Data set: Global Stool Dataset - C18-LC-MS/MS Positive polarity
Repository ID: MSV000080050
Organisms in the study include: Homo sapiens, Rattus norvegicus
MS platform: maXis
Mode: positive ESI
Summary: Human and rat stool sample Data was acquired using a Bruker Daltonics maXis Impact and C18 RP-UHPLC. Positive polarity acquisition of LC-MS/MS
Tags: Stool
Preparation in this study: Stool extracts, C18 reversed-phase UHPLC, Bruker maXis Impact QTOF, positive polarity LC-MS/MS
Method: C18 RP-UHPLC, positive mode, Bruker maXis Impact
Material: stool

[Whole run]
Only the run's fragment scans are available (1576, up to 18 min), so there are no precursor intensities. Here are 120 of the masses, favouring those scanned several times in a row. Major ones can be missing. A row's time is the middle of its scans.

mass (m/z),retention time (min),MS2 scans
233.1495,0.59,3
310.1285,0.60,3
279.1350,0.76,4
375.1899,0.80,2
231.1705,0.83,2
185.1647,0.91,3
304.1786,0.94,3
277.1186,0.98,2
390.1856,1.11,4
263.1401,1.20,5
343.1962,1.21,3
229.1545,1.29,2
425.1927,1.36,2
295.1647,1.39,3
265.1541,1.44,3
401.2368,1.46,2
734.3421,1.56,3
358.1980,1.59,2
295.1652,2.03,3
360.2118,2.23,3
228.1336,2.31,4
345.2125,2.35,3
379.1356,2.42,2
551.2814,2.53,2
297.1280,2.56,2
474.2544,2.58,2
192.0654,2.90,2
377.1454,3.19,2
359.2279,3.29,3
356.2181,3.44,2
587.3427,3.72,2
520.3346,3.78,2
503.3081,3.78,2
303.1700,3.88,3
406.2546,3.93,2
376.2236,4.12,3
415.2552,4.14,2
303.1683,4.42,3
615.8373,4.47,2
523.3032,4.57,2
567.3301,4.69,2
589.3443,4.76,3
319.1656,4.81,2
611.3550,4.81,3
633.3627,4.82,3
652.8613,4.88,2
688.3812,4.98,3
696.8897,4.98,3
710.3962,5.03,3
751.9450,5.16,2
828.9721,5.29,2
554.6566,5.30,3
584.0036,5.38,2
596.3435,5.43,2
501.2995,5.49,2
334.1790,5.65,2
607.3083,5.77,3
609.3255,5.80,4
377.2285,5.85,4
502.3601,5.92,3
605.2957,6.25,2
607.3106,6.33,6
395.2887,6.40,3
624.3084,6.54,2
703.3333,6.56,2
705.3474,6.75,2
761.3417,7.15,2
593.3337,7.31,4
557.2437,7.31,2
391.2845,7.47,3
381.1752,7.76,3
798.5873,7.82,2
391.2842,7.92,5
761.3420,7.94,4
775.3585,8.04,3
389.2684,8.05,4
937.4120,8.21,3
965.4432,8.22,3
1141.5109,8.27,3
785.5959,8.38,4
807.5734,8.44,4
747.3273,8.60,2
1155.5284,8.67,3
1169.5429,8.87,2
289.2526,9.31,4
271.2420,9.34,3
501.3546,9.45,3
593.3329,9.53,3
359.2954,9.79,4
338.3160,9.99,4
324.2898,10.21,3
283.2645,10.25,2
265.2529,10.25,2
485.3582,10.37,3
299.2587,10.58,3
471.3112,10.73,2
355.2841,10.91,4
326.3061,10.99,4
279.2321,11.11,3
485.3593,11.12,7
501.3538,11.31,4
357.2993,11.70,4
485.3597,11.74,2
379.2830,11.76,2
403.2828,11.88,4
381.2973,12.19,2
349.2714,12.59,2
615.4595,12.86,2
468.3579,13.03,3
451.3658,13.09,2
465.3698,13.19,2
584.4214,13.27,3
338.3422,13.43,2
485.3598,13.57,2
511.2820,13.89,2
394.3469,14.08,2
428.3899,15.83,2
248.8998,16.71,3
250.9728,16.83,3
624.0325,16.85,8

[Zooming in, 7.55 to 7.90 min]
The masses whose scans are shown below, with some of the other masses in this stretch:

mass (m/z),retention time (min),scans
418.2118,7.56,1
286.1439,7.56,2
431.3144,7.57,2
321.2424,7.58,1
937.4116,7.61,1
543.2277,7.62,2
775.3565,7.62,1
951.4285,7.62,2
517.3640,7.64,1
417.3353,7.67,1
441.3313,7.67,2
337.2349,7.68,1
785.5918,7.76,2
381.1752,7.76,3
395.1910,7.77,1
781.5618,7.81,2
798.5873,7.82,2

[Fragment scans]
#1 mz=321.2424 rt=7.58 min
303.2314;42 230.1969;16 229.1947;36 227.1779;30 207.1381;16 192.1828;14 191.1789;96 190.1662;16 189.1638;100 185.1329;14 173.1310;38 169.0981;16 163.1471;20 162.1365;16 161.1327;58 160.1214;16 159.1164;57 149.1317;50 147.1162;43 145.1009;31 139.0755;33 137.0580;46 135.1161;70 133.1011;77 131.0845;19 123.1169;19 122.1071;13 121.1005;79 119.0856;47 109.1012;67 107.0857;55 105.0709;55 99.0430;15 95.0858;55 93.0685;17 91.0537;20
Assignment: C20H33O3+; most likely C20H32O3 as [M+H]+. No structure assigned. Confidence 0.79.
Fragment ions:
91.0537 C7H7+
95.0858 C7H11+
99.0430 C5H7O2+
107.0857 C8H11+
109.1012 C8H13+
119.0856 C9H11+
121.1005 C9H13+
123.1169 C9H15+
131.0845 C10H11+
133.1011 C10H13+
135.1161 C10H15+
139.0755 C8H11O2+
145.1009 C11H13+
147.1162 C11H15+
149.1317 C11H17+
159.1164 C12H15+
161.1327 C12H17+
163.1471 C12H19+
189.1638 C14H21+
191.1789 C14H23+
207.1381 C13H19O2+
227.1779 C17H23+
229.1947 C17H25+
303.2314 C20H31O2+

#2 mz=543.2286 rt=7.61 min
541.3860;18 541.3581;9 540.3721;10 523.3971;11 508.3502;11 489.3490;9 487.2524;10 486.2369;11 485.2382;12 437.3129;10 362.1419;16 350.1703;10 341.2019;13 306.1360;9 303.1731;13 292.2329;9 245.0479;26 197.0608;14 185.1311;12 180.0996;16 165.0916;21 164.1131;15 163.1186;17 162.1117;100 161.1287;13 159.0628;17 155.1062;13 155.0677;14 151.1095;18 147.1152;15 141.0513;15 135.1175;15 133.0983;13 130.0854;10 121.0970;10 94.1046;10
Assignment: Fragments with one fitting formula: 165.0916 C10H13O2+, 135.1175 C10H15+, 121.0970 C4H13N2O2+.

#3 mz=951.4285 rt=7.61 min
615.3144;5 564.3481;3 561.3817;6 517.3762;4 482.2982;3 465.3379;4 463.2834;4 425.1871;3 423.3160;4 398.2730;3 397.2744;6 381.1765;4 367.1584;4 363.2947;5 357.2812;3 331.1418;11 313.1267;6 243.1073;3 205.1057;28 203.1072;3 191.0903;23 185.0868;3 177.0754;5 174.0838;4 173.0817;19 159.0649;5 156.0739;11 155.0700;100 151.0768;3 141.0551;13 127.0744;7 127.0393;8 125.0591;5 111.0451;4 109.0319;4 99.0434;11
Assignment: Fragments with one fitting formula: 141.0551 C7H9O3+, 127.0393 C6H7O3+.

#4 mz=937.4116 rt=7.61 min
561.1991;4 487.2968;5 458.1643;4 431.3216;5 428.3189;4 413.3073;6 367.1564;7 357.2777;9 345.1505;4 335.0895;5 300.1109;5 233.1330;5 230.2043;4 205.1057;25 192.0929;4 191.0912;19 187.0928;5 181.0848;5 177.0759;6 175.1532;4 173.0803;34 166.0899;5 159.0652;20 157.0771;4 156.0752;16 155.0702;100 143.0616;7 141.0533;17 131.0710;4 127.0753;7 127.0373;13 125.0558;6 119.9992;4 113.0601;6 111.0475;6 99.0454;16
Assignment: Fragments with one fitting formula: 155.0702 C8H11O3+, 127.0753 C7H11O2+, 113.0601 C6H9O2+.

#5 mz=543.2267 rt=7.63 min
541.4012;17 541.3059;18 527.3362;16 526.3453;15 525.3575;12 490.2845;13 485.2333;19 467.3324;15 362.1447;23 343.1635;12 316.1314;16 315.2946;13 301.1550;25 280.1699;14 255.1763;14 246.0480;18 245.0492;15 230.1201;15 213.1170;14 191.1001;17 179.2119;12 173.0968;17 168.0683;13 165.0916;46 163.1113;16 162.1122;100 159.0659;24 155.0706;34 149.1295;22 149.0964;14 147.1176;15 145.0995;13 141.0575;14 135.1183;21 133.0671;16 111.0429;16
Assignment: Fragments with one fitting formula: 165.0916 C10H13O2+, 155.0706 C8H11O3+, 149.0964 C10H13O+.

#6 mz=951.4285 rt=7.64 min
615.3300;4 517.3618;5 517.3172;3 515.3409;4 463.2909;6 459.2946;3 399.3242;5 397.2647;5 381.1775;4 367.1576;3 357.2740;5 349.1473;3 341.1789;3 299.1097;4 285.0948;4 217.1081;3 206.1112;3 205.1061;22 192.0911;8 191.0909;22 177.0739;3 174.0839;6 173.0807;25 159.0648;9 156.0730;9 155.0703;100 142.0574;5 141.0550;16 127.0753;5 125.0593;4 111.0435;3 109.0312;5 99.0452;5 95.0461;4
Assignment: Fragments with one fitting formula: 155.0703 C8H11O3+, 141.0550 C7H9O3+, 127.0753 C7H11O2+.

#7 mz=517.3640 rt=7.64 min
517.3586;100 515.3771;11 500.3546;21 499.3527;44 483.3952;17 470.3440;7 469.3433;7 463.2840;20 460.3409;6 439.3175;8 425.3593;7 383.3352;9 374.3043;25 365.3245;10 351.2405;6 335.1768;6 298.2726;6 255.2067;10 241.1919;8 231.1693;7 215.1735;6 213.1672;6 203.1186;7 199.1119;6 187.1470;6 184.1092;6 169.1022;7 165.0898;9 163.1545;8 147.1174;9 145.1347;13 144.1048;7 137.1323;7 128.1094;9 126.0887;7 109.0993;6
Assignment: Precursor loses H2O to 499.3527, C6H6 to 439.3175. Fragments with one fitting formula: 163.1545 C6H19N4O+, 147.1174 C11H15+, 137.1323 C10H17+.

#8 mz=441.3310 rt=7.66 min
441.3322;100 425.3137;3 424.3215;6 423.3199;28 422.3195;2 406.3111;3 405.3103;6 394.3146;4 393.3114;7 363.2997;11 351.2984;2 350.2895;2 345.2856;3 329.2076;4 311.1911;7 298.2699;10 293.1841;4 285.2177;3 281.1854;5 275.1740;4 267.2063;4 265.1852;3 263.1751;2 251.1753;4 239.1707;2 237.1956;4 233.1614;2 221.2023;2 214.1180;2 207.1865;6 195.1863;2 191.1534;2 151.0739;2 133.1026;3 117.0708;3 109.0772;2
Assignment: Precursor loses H2O to 423.3199, 2 H2O to 405.3103.

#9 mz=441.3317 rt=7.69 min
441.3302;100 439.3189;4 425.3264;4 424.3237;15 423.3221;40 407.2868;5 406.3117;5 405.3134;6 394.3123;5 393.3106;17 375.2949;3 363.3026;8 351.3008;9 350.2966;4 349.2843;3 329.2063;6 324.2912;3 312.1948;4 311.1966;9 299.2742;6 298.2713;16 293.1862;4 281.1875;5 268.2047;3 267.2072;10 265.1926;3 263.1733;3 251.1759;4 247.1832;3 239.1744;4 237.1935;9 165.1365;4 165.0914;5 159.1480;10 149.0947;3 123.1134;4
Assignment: Precursor loses H2O to 423.3221.

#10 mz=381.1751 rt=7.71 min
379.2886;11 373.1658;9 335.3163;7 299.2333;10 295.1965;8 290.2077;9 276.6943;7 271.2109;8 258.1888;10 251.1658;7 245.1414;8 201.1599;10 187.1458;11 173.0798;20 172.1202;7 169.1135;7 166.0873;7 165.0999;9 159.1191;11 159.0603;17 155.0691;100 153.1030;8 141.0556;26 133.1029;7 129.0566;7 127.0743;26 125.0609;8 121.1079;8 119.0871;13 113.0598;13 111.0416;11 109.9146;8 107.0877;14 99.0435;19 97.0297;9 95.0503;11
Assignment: Ion formula probably C16H29O10+. Confidence 0.63.
Fragment ions:
99.0435 C5H7O2+
113.0598 C6H9O2+
127.0743 C7H11O2+
155.0691 C8H11O3+
173.0798 C8H13O4+

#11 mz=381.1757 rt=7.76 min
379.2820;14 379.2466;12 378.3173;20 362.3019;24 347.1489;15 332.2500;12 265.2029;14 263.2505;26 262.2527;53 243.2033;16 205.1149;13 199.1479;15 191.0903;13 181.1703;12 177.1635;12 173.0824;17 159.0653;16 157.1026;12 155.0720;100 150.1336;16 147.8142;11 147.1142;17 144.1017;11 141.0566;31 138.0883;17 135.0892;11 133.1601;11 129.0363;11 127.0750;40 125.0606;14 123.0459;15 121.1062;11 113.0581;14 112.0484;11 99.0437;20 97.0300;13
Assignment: Ion formula probably C16H29O10+. Much of the strong signal is not assigned to this ion.

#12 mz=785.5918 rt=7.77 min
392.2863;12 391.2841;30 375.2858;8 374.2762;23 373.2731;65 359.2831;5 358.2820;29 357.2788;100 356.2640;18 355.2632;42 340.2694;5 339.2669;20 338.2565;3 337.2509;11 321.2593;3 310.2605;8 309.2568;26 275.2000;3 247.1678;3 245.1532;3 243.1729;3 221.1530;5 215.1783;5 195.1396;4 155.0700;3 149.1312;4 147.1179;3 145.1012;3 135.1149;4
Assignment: Ion formula probably C48H81O8+. Confidence 0.58.
Fragment ions:
149.1312 C11H17+
215.1783 C16H23+
221.1530 C14H21O2+
309.2568 C23H33+
337.2509 C24H33O+
339.2669 C24H35O+
355.2632 C24H35O2+
357.2788 C24H37O2+
373.2731 C24H37O3+
391.2841 C24H39O4+

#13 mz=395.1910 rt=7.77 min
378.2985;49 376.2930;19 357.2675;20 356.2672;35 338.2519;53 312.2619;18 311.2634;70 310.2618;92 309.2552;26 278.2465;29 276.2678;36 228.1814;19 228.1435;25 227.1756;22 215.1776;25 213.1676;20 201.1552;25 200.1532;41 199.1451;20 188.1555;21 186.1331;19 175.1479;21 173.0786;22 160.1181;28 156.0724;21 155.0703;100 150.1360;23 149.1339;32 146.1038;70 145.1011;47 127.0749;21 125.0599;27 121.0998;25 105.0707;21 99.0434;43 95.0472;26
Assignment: Ion formula probably C17H31O10+. Much of the strong signal is not assigned to this ion.

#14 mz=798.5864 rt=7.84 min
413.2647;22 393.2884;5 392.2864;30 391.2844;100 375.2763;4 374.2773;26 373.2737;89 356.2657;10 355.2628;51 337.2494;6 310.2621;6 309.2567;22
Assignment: The ion is C48H80NO8+. Another ion of the same compound would help confirm this. Confidence 0.96.
Fragment ions:
309.2567 C23H33+
355.2628 C24H35O2+
373.2737 C24H37O3+
391.2844 C24H39O4+

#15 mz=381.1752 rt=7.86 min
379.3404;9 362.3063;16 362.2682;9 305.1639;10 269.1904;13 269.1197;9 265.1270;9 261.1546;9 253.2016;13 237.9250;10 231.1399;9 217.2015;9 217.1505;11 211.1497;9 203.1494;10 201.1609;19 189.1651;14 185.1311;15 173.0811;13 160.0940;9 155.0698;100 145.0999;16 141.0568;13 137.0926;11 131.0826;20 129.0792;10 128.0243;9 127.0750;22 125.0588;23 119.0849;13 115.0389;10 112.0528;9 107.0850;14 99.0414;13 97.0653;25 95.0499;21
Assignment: Ion formula probably C16H29O10+. Confidence 0.80.
Fragment ions:
95.0499 C6H7O+
97.0653 C6H9O+
107.0850 C8H11+
115.0389 C5H7O3+
119.0849 C9H11+
125.0588 C7H9O2+
127.0750 C7H11O2+
155.0698 C8H11O3+
173.0811 C8H13O4+
185.1311 C14H17+
265.1270 C11H21O7+

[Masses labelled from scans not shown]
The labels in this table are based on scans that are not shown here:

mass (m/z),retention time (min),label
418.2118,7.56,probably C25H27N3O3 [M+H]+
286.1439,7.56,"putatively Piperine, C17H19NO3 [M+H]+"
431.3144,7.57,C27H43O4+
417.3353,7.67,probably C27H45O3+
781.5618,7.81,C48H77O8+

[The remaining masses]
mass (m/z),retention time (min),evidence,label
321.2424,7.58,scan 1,probably C20H32O3 [M+H]+
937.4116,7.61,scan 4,unknown
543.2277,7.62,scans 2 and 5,unknown
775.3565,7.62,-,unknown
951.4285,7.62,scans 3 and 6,unknown
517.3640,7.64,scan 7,unknown
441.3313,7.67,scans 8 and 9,unknown
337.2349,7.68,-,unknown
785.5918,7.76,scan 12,tentatively C48H81O8+
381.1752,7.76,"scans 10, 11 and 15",tentatively C16H29O10+
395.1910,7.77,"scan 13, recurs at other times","tentatively C17H31O10+ (the spectrum may be mixed) (perhaps background, or a peak's tail)"
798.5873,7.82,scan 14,probably C48H80NO8+